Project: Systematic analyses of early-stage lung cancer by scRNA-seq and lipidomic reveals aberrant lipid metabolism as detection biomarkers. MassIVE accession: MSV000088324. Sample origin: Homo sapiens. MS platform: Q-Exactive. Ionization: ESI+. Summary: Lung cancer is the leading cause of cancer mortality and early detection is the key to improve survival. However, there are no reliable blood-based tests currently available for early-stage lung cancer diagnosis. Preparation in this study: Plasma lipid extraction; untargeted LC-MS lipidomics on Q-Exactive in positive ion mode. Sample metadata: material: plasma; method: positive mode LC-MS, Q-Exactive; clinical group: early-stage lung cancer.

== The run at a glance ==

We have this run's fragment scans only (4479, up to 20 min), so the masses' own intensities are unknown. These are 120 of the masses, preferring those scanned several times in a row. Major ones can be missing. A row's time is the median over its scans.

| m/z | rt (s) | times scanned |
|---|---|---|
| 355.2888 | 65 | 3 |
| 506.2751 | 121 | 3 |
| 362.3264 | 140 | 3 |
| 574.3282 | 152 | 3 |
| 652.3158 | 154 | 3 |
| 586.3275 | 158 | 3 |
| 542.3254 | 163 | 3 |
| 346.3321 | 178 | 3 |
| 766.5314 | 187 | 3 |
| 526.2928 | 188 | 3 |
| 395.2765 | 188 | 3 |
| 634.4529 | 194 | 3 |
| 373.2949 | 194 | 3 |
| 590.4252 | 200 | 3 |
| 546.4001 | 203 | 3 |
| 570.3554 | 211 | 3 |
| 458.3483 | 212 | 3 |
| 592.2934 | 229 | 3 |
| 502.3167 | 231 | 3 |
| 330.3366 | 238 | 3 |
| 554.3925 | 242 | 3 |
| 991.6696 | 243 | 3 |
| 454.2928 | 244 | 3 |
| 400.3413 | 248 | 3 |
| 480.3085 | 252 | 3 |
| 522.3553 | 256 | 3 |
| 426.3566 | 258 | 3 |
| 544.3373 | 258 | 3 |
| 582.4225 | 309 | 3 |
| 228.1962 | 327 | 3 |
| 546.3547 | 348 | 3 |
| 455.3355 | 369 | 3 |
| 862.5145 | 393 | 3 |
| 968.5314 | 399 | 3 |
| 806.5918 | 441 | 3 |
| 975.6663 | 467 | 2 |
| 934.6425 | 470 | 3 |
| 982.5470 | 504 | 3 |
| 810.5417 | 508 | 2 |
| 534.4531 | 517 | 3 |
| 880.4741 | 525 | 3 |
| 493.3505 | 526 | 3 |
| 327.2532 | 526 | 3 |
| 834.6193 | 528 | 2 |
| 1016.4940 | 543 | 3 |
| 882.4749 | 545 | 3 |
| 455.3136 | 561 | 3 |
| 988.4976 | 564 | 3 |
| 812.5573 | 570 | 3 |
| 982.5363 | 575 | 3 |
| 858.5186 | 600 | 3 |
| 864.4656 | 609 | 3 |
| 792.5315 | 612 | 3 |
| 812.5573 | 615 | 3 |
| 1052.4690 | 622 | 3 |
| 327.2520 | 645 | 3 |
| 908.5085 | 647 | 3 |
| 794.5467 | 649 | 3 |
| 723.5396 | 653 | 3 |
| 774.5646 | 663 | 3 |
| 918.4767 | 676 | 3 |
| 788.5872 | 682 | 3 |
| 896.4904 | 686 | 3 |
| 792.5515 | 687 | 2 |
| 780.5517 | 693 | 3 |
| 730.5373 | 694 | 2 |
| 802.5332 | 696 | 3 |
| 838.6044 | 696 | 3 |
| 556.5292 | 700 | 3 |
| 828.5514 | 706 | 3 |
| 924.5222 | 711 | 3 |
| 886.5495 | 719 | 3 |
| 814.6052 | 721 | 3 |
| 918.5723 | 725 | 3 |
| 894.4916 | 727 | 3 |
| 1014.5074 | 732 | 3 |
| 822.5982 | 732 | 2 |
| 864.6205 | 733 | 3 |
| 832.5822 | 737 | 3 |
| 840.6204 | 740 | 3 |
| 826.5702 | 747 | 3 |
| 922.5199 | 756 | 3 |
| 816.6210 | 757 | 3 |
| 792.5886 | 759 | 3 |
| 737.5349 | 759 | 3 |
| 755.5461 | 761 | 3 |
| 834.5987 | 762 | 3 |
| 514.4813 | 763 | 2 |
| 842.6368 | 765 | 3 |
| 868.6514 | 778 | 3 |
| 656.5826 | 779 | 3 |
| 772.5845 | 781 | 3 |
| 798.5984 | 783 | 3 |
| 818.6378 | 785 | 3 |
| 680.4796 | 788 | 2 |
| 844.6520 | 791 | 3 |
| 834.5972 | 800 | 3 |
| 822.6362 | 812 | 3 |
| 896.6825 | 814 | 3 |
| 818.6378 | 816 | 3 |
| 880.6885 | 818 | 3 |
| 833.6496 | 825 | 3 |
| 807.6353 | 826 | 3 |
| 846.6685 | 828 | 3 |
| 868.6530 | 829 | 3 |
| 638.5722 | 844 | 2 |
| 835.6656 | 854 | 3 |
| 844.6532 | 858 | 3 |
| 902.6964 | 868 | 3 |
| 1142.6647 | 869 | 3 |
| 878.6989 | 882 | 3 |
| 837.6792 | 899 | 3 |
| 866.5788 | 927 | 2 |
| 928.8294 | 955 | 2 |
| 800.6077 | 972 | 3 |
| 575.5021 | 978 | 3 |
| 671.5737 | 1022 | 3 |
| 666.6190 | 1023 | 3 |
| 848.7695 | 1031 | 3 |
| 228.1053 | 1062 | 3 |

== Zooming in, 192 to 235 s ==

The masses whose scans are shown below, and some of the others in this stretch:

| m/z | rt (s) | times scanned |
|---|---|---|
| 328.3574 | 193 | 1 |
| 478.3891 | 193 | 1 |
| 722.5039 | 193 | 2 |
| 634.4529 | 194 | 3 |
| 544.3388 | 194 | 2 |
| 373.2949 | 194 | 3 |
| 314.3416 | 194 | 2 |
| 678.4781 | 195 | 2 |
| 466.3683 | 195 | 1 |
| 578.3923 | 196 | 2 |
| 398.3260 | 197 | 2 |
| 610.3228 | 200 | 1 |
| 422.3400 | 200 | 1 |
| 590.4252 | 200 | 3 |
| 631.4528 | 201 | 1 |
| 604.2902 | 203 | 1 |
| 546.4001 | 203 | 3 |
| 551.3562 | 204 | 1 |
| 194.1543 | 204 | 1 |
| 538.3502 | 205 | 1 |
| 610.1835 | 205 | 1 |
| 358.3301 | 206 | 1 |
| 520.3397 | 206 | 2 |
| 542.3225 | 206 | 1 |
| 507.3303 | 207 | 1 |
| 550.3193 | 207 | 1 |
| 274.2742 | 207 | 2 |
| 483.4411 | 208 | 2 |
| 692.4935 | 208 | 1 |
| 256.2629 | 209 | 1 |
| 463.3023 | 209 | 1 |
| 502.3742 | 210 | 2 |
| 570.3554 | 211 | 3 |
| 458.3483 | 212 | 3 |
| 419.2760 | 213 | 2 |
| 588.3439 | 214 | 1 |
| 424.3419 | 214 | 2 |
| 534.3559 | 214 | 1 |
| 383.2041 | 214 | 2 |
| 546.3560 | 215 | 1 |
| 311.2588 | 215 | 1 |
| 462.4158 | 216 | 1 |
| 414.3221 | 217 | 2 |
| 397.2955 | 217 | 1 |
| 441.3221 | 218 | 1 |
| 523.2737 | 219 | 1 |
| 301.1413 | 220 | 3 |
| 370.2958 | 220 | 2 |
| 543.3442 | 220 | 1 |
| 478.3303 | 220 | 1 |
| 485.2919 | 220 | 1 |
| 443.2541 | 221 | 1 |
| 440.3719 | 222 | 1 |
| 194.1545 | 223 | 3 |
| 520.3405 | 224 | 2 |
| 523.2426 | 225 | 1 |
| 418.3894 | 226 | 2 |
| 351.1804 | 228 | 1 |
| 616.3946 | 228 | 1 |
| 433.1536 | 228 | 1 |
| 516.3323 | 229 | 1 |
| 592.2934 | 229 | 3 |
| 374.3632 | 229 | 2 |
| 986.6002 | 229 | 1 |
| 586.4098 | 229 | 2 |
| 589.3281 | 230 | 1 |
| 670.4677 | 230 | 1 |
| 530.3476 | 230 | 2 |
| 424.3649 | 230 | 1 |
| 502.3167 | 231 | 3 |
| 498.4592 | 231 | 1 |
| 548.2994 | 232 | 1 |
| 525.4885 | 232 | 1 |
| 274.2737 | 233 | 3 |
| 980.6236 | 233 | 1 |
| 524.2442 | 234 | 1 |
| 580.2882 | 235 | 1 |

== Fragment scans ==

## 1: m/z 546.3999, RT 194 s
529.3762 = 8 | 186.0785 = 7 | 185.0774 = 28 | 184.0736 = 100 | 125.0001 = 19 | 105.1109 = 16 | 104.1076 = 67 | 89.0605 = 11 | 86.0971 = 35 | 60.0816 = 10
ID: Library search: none. No confident formula. Small ions: 104.1076 C5H14NO+, 89.0605 C4H9O2+, 86.0971 C5H12N+, 60.0816 C3H10N+. Possible markers: 104.1076 (choline).

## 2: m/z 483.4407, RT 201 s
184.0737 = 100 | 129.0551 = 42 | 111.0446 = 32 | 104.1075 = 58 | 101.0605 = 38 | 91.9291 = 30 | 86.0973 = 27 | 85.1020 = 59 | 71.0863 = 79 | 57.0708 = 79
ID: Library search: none. No confident formula. Small ions: 104.1075 C5H14NO+, 86.0973 C5H12N+, 85.1020 C6H13+, 71.0863 C5H11+, 57.0708 C4H9+. Possible markers: 104.1075 (choline).

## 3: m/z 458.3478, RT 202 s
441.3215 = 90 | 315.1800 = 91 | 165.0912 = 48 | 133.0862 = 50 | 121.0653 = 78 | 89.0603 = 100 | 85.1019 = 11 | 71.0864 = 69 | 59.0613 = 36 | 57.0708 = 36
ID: Tentatively CCCCCCC(C)(C)c1ccc(OCCOCCOCCOCCOCCO)cc1 or a related isomer (C25H44O6, [M+NH4]+). Class: Benzene and substituted derivatives.
Peak assignments: 57.0708 C4H9+; 71.0864 C5H11+; 85.1019 C6H13+; 121.0653 C8H9O+; 165.0912 C10H13O2+; 315.1800 C16H27O6+; 441.3215 C25H45O6+ loss of NH3
Candidates for C25H44O6 [M+NH4]+, with the chance of each: CCCCCCC(C)(C)c1ccc(OCCOCCOCCOCCOCCO)cc1: 0.40; CCCCCCCCCc1ccc(OCCOCCOCCOCCOCCO)cc1: 0.12; CCC(C)CCC(CC)c1ccc(OCCOCCOCCOCCOCCO)cc1: 0.03; other: 0.45

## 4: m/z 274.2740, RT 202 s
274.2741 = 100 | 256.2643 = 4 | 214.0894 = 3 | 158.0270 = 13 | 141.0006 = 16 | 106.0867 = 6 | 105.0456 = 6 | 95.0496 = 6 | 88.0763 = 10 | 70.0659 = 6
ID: Composition C16H36NO2+; not identified further.

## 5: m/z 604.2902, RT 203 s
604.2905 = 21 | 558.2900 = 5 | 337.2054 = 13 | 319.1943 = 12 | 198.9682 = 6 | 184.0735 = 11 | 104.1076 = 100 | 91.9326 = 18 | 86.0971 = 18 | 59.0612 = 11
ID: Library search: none. No confident formula. Small ions: 104.1076 C5H14NO+, 86.0971 C5H12N+, 59.0612 C2H7N2+. Possible markers: 104.1076 (choline).

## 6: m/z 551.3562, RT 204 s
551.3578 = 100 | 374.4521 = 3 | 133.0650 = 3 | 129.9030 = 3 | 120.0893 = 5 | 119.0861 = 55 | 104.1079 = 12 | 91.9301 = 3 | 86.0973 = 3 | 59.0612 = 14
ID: Tentatively CCCCCCCCCc1ccc(OCCOCCOCCOCCOCCOCCOCCO)cc1 (C29H52O8, [M+Na]+). Another ion of the same compound would help confirm this.
Peak assignments: 119.0861 C9H11+; 133.0650 C9H9O+; 551.3578 C29H52NaO8+ (precursor)

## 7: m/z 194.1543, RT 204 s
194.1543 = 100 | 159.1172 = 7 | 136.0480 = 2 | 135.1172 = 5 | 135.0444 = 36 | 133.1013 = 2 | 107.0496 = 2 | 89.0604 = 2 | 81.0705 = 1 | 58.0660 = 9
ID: C12H20NO+; most likely C12H19NO as [M+H]+. No structure assigned.

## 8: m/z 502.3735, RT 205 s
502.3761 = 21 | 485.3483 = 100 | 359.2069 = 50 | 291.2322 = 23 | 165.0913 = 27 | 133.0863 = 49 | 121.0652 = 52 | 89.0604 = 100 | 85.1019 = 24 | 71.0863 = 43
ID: C27H52NO7+; most likely C27H48O7 as [M+NH4]+. No structure assigned. Class: Benzene and substituted derivatives.
Peak assignments: 71.0863 C5H11+; 85.1019 C6H13+; 121.0652 C8H9O+; 165.0913 C10H13O2+; 359.2069 C18H31O7+; 485.3483 C27H49O7+ loss of NH3; 502.3761 C27H52NO7+ (precursor)
Candidates for C27H48O7 [M+NH4]+, with the chance of each: CCCCCCC(C)(C)c1ccc(OCCOCCOCCOCCOCCOCCO)cc1: 0.21; CCCCCCCCCc1ccc(OCCOCCOCCOCCOCCOCCO)cc1: 0.14; other: 0.65

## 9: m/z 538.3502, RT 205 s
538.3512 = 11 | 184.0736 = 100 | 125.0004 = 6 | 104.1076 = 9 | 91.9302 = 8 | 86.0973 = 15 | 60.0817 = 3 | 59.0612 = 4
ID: C26H53NO8P+; most likely C26H52NO8P as [M+H]+. No structure assigned. Class: Glycerophospholipids.
Peak assignments: 86.0973 C5H12N+; 104.1076 C5H14NO+; 125.0004 C2H6O4P+; 184.0736 C5H15NO4P+; 538.3512 C26H53NO8P+ (precursor)

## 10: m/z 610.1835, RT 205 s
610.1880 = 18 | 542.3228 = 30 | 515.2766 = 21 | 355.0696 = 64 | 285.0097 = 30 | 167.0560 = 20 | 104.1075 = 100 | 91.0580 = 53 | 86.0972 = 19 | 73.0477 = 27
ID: Reads as siloxane background ion. A better scan would help confirm this.

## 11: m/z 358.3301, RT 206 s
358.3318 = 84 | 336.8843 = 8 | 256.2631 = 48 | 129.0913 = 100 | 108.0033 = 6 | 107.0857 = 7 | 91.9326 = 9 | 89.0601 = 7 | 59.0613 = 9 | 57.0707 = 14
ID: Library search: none. Tentative formulas, best first: C21H44NO3+ 0.59. The first would be C21H43NO3 as [M+H]+. Assuming C21H44NO3+: fragments: 256.2631 C16H34NO+, 129.0913 C7H13O2+, 107.0857 C8H11+, 57.0707 C4H9+.

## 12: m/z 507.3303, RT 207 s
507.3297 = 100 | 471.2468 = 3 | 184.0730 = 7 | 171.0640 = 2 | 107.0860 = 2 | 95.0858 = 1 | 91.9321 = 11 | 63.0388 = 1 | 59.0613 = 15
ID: Comes out with scan 8, and the two masses fit one molecule, C27H48O7, as [M+NH4]+ there and [M+Na]+ here. Going by this scan only: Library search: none. No confident formula. Small ions: 107.0860 C8H11+, 95.0858 C7H11+, 59.0613 C2H7N2+.

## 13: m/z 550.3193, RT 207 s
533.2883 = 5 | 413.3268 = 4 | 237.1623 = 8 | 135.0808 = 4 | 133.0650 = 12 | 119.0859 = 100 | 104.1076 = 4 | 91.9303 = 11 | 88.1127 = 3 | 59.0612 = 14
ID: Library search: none. No confident formula. Small ions: 119.0859 C9H11+, 59.0612 C2H7N2+.

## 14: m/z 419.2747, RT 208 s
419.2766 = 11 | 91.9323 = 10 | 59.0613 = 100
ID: Best ion formula, uncertain: C23H40NaO5+. Another ion of the same compound would help confirm this. Much of the strong signal is not assigned to this ion.

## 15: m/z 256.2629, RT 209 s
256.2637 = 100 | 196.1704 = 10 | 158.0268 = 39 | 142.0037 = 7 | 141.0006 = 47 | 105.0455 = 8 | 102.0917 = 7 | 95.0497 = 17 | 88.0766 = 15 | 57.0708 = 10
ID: Best ion formula, uncertain: C16H34NO+.

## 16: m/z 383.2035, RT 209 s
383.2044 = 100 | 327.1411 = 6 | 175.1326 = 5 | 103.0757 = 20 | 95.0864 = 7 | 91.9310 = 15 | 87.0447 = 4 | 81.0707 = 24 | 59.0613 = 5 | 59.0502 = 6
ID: Tentatively Tributyl citrate, CCCCOC(=O)CC(O)(CC(=O)OCCCC)C(=O)OCCCC (C18H32O7, [M+Na]+). This spectrum alone may not be enough to confirm it.
Peak assignments: 59.0502 C3H7O+; 81.0707 C6H9+; 87.0447 C4H7O2+; 95.0864 C7H11+; 103.0757 C5H11O2+; 175.1326 C9H19O3+; 327.1411 C14H24NaO7+ loss of C4H8; 383.2044 C18H32NaO7+ (precursor)
Candidates for C18H32O7 [M+Na]+, with the chance of each: Tributyl citrate, CCCCOC(=O)CC(O)(CC(=O)OCCCC)C(=O)OCCCC: 0.53; other: 0.47

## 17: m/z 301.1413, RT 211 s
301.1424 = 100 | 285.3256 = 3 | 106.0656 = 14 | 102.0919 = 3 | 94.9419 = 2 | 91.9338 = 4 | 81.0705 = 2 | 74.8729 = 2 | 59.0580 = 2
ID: Best ion formula, uncertain: C18H21O4+. Possibly formed in the source.

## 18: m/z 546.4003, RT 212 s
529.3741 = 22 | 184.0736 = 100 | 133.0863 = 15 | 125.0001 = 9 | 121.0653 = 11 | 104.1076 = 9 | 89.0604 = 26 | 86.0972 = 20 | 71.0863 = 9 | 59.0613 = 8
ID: Elutes with scan 6, and the two masses fit one molecule, C29H52O8, as [M+Na]+ there and [M+NH4]+ here. From this scan alone: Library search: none. No confident formula. Precursor loses NH3 to 529.3741. Small ions: 104.1076 C5H14NO+, 89.0604 C4H9O2+, 86.0972 C5H12N+, 71.0863 C5H11+, 59.0613 C2H7N2+. Possible markers: 89.0604 (polyethylene glycol unit).

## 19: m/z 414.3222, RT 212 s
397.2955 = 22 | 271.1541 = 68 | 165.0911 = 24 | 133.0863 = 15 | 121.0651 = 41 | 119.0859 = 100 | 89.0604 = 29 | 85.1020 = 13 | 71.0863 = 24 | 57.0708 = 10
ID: Tentatively nonoxynol 4, CCCCCCCCCc1ccc(OCCOCCOCCOCCO)cc1 or a related isomer (C23H40O5, [M+NH4]+).
Peak assignments: 57.0708 C4H9+; 71.0863 C5H11+; 85.1020 C6H13+; 119.0859 C9H11+; 121.0651 C8H9O+; 165.0911 C10H13O2+; 271.1541 C14H23O5+; 397.2955 C23H41O5+ loss of NH3

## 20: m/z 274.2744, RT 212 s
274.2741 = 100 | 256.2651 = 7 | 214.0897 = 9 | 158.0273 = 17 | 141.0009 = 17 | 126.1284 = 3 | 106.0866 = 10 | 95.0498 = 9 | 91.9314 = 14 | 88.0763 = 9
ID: Composition C16H36NO2+; not identified further.

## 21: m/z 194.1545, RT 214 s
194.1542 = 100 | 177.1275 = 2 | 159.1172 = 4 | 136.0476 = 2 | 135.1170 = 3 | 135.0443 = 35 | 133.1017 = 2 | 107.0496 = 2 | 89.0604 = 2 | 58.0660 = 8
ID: C12H20NO+; most likely C12H19NO as [M+H]+. No structure assigned.

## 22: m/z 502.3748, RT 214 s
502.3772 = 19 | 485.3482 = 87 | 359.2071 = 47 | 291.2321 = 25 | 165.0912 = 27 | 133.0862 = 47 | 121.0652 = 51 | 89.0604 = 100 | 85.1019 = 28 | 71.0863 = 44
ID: C27H52NO7+; most likely C27H48O7 as [M+NH4]+. No structure assigned. Class: Benzene and substituted derivatives.
Peak assignments: 71.0863 C5H11+; 85.1019 C6H13+; 121.0652 C8H9O+; 165.0912 C10H13O2+; 359.2071 C18H31O7+; 485.3482 C27H49O7+ loss of NH3; 502.3772 C27H52NO7+ (precursor)
Candidates for C27H48O7 [M+NH4]+, with the chance of each: CCCCCCC(C)(C)c1ccc(OCCOCCOCCOCCOCCOCCO)cc1: 0.21; CCCCCCCCCc1ccc(OCCOCCOCCOCCOCCOCCO)cc1: 0.14; other: 0.65

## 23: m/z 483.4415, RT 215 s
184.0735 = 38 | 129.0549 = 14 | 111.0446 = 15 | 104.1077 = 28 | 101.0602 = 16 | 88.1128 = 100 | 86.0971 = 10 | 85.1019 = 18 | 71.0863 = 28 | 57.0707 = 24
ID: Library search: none. No confident formula. Small ions: 104.1077 C5H14NO+, 88.1128 C5H14N+, 86.0971 C5H12N+, 85.1019 C6H13+, 71.0863 C5H11+, 57.0707 C4H9+. Possible markers: 104.1077 (choline).

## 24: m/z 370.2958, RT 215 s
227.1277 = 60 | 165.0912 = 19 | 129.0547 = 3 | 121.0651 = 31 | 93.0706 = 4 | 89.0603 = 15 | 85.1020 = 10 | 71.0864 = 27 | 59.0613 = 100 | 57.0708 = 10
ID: C21H40NO4+; most likely C21H36O4 as [M+NH4]+. No structure assigned.
Peak assignments: 57.0708 C4H9+; 71.0864 C5H11+; 85.1020 C6H13+; 121.0651 C8H9O+; 165.0912 C10H13O2+; 227.1277 C12H19O4+
Candidates for C21H36O4 [M+NH4]+, with the chance of each: CCCCCCC(C)(C)c1ccc(OCCOCCOCCO)cc1: 0.23; CCCCCC(C)(CC)c1ccc(OCCOCCOCCO)cc1: 0.04; other: 0.73

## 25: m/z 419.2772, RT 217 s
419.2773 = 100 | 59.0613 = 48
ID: Elutes with scan 19, and the two masses fit one molecule, C23H40O5, as [M+NH4]+ there and [M+Na]+ here. The ion is then C23H40NaO5+.

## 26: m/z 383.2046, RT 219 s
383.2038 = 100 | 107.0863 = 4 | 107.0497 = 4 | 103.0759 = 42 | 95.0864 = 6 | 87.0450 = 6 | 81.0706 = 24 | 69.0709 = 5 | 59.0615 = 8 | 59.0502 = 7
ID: Best ion formula, uncertain: C18H32NaO7+. This spectrum alone may not be enough to confirm it.
Peak assignments: 59.0502 C3H7O+; 69.0709 C5H9+; 81.0706 C6H9+; 87.0450 C4H7O2+; 95.0864 C7H11+; 103.0759 C5H11O2+; 107.0497 C7H7O+; 107.0863 C8H11+; 383.2038 C18H32NaO7+ (precursor)
Candidates for C18H32O7 [M+Na]+, with the chance of each: Tributyl citrate, CCCCOC(=O)CC(O)(CC(=O)OCCCC)C(=O)OCCCC: 0.37; tris(2-methylpropyl) 2-hydroxypropane-1,2,3-tricarboxylate, CC(C)COC(=O)CC(O)(CC(=O)OCC(C)C)C(=O)OCC(C)C: 0.06; dibutyl 2-(1-butylperoxyethenyl)-2-hydroxybutanedioate, C=C(OOCCCC)C(O)(CC(=O)OCCCC)C(=O)OCCCC: 0.05; other: 0.52

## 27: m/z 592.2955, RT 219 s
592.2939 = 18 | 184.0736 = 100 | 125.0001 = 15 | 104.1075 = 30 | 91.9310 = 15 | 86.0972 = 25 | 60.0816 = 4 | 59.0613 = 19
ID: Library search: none. No confident formula. Small ions: 104.1075 C5H14NO+, 86.0972 C5H12N+, 59.0613 C2H7N2+. Possible markers: 104.1075 (choline).

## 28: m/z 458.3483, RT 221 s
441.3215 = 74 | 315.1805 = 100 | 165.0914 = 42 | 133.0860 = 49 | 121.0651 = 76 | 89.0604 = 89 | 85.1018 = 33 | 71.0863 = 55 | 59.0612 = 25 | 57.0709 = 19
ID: Tentatively CCCCCCC(C)(C)c1ccc(OCCOCCOCCOCCOCCO)cc1 or a related isomer (C25H44O6, [M+NH4]+).
Peak assignments: 57.0709 C4H9+; 71.0863 C5H11+; 85.1018 C6H13+; 121.0651 C8H9O+; 165.0914 C10H13O2+; 315.1805 C16H27O6+; 441.3215 C25H45O6+ loss of NH3
Candidates for C25H44O6 [M+NH4]+, with the chance of each: CCCCCCC(C)(C)c1ccc(OCCOCCOCCOCCOCCO)cc1: 0.40; CCCCCCCCCc1ccc(OCCOCCOCCOCCOCCO)cc1: 0.12; CCC(C)CCC(CC)c1ccc(OCCOCCOCCOCCOCCO)cc1: 0.03; other: 0.45

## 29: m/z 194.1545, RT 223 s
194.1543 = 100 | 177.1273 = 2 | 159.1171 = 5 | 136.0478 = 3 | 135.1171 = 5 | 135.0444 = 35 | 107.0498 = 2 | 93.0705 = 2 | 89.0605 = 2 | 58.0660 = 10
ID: C12H20NO+; most likely C12H19NO as [M+H]+. No structure assigned.

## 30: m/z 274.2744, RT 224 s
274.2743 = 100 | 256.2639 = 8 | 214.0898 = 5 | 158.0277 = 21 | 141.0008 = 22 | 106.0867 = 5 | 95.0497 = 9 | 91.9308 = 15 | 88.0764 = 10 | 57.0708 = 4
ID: Composition C16H36NO2+; not identified further.

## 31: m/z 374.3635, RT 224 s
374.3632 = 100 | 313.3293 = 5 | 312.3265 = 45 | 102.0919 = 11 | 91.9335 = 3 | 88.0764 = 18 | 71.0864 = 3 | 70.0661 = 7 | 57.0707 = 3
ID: Tentatively 2-[hexadecyl-[2-(2-hydroxyethoxy)ethyl]amino]ethanol, CCCCCCCCCCCCCCCCN(CCO)CCOCCO or a related isomer (C22H47NO3, [M+H]+).
Peak assignments: 57.0707 C4H9+; 70.0661 C4H8N+; 71.0864 C5H11+; 88.0764 C4H10NO+; 102.0919 C5H12NO+; 312.3265 C20H42NO+ loss of C2H6O2; 374.3632 C22H48NO3+ (precursor)

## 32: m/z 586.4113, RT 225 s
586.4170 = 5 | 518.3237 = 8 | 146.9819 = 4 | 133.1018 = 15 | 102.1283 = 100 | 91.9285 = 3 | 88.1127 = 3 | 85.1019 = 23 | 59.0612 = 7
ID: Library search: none. No confident formula. Small ions: 133.1018 C10H13+, 102.1283 C6H16N+, 85.1019 C6H13+, 59.0612 C2H7N2+.

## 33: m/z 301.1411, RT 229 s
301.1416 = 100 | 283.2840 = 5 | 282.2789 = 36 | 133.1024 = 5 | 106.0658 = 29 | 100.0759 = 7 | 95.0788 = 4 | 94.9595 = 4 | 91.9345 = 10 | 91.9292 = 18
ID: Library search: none. No confident formula. Small ions: 133.1024 C10H13+, 106.0658 C7H8N+.

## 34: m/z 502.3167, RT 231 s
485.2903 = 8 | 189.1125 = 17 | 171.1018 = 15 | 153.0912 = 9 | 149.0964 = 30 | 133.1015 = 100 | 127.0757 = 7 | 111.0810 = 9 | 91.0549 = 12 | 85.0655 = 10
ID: Level 3: C29H40O6 | [M+NH4]+ | CCCc1ccc(C2OC(C(O)CO)C3OC(c4ccc(CCC)cc4)OC(CCC)C3O2)cc1 or isomer. Compound class: Benzenoids / Benzene and substituted derivatives.
Peak assignments: 85.0655 C5H9O+; 91.0549 C7H7+; 133.1015 C10H13+; 149.0964 C10H13O+; 153.0912 C9H13O2+; 171.1018 C9H15O3+; 189.1125 C9H17O4+; 485.2903 C29H41O6+ loss of NH3

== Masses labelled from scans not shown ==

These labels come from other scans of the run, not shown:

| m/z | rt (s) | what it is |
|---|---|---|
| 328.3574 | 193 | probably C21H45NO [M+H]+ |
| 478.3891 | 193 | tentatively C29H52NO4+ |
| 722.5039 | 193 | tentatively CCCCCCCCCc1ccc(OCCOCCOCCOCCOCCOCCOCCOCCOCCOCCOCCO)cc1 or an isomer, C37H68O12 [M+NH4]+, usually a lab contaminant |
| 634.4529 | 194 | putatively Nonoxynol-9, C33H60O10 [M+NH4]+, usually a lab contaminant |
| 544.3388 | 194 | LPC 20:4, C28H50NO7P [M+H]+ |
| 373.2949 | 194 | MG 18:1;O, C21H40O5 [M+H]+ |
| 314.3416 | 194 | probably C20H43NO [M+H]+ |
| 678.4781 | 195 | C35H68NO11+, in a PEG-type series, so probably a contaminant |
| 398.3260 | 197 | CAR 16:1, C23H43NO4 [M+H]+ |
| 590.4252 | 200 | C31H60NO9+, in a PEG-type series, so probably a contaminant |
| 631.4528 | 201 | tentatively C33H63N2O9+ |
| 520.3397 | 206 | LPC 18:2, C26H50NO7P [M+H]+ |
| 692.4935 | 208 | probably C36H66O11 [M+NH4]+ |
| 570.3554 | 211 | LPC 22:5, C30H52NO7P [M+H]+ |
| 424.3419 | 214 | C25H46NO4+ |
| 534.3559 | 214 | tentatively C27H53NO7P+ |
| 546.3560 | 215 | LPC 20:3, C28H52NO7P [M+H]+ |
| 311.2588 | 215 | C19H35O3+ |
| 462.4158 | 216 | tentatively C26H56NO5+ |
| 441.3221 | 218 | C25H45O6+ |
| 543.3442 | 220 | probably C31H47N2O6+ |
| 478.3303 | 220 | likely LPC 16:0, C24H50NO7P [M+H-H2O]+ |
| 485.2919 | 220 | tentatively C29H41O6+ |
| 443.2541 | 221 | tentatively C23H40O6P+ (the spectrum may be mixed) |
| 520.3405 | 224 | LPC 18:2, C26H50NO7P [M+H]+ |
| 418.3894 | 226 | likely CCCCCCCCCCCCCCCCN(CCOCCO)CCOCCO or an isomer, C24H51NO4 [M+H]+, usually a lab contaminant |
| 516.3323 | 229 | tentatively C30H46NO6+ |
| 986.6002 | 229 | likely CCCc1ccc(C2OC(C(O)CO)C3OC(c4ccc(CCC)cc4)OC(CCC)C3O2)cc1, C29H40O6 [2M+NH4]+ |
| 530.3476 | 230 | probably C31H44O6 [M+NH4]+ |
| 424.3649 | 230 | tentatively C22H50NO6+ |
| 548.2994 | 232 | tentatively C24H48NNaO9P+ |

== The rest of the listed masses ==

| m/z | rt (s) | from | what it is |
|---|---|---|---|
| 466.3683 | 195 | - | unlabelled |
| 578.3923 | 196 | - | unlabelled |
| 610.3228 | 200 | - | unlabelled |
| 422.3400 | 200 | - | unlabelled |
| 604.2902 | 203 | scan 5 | unlabelled |
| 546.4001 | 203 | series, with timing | probably [M+NH4]+ of the molecule that gives 551.3562 (tentatively CCCCCCCCCc1ccc(OCCOCCOCCOCCOCCOCCOCCO)cc1), usually a lab contaminant |
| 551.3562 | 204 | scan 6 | tentatively CCCCCCCCCc1ccc(OCCOCCOCCOCCOCCOCCOCCO)cc1, C29H52O8 [M+Na]+, usually a lab contaminant |
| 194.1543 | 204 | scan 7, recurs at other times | probably C12H19NO [M+H]+ (perhaps background, or a peak's tail) |
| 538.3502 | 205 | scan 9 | probably C26H52NO8P [M+H]+ |
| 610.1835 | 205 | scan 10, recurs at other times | probably a siloxane background ion (perhaps background, or a peak's tail) |
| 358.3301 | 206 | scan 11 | unlabelled |
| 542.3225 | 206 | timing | probably [M+Na]+ of the molecule that gives 520.3397 (LPC 18:2) |
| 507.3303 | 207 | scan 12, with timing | probably [M+Na]+ of the molecule that gives 502.3742 (C27H48O7), in a PEG-type series, so probably a contaminant |
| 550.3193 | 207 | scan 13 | unlabelled |
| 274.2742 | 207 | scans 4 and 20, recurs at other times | probably C16H36NO2+ (perhaps background, or a peak's tail) |
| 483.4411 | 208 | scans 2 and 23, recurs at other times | unlabelled (perhaps background, or a peak's tail) |
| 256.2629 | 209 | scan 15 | tentatively C16H34NO+ |
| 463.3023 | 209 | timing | probably [M+Na]+ of the molecule that gives 458.3483 (tentatively CCCCCCC(C)(C)c1ccc(OCCOCCOCCOCCOCCO)cc1 or an isomer), usually a lab contaminant |
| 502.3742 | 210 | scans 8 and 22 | probably C27H48O7 [M+NH4]+, in a PEG-type series, so probably a contaminant |
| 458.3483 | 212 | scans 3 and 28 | tentatively CCCCCCC(C)(C)c1ccc(OCCOCCOCCOCCOCCO)cc1 or an isomer, C25H44O6 [M+NH4]+, usually a lab contaminant |
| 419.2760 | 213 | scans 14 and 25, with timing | probably [M+Na]+ of the molecule that gives 414.3221 (tentatively nonoxynol 4 or an isomer), usually a lab contaminant |
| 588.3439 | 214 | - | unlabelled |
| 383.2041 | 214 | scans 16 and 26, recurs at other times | tentatively Tributyl citrate, C18H32O7 [M+Na]+, usually a lab contaminant (perhaps background, or a peak's tail) |
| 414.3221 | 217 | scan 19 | tentatively nonoxynol 4 or an isomer, C23H40O5 [M+NH4]+, usually a lab contaminant |
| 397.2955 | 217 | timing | probably [M+H]+ of the molecule that gives 414.3221 (tentatively nonoxynol 4 or an isomer), usually a lab contaminant |
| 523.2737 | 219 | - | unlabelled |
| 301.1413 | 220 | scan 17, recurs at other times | tentatively C18H21O4+ (perhaps background, or a peak's tail) |
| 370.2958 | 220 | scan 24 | probably C21H36O4 [M+NH4]+, in a PEG-type series, so probably a contaminant |
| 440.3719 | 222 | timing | probably [M+Na]+ of the molecule that gives 418.3894 (likely CCCCCCCCCCCCCCCCN(CCOCCO)CCOCCO or an isomer), usually a lab contaminant |
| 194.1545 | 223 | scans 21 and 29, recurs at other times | probably C12H19NO [M+H]+ (perhaps background, or a peak's tail) |
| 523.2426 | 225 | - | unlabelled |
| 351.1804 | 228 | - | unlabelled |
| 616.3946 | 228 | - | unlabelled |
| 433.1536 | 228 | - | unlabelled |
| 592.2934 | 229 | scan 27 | unlabelled |
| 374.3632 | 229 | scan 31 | tentatively 2-[hexadecyl-[2-(2-hydroxyethoxy)ethyl]amino]ethanol or an isomer, C22H47NO3 [M+H]+, usually a lab contaminant |
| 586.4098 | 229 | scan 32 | unlabelled |
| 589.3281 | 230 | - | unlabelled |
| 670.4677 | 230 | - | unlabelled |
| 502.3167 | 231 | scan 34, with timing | probably [M+NH4]+ of the molecule that gives 986.6002 (C29H40O6) |
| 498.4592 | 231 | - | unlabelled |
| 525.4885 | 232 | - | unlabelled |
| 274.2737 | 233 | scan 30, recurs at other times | probably C16H36NO2+ (perhaps background, or a peak's tail) |
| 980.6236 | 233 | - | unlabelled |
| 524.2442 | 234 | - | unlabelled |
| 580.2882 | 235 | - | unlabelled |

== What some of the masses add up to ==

- At 204 s, 2 masses probably come from one molecule, tentatively CCCCCCCCCc1ccc(OCCOCCOCCOCCOCCOCCOCCO)cc1 (C29H52O8), usually a lab contaminant: 551.3562 [M+Na]+ and 546.4001 [M+NH4]+.
- At 206 s, 2 masses probably come from one molecule, LPC 18:2 (C26H50NO7P): 520.3397 [M+H]+ and 542.3225 [M+Na]+.
- At 210 s, 2 masses probably come from one molecule, C27H48O7, in a PEG-type series, so probably a contaminant: 502.3742 [M+NH4]+ and 507.3303 [M+Na]+.
- At 212 s, 2 masses probably come from one molecule, tentatively CCCCCCC(C)(C)c1ccc(OCCOCCOCCOCCOCCO)cc1 or an isomer (C25H44O6), usually a lab contaminant: 458.3483 [M+NH4]+ and 463.3023 [M+Na]+.
- At 217 s, 3 masses probably come from one molecule, tentatively nonoxynol 4 or an isomer (C23H40O5), usually a lab contaminant: 414.3221 [M+NH4]+, 397.2955 [M+H]+ and 419.2760 [M+Na]+.
- At 226 s, 2 masses probably come from one molecule, likely CCCCCCCCCCCCCCCCN(CCOCCO)CCOCCO or an isomer (C24H51NO4), usually a lab contaminant: 418.3894 [M+H]+ and 440.3719 [M+Na]+.
- At 229 s, 2 masses probably come from one molecule, likely CCCc1ccc(C2OC(C(O)CO)C3OC(c4ccc(CCC)cc4)OC(CCC)C3O2)cc1 (C29H40O6): 986.6002 [2M+NH4]+ and 502.3167 [M+NH4]+.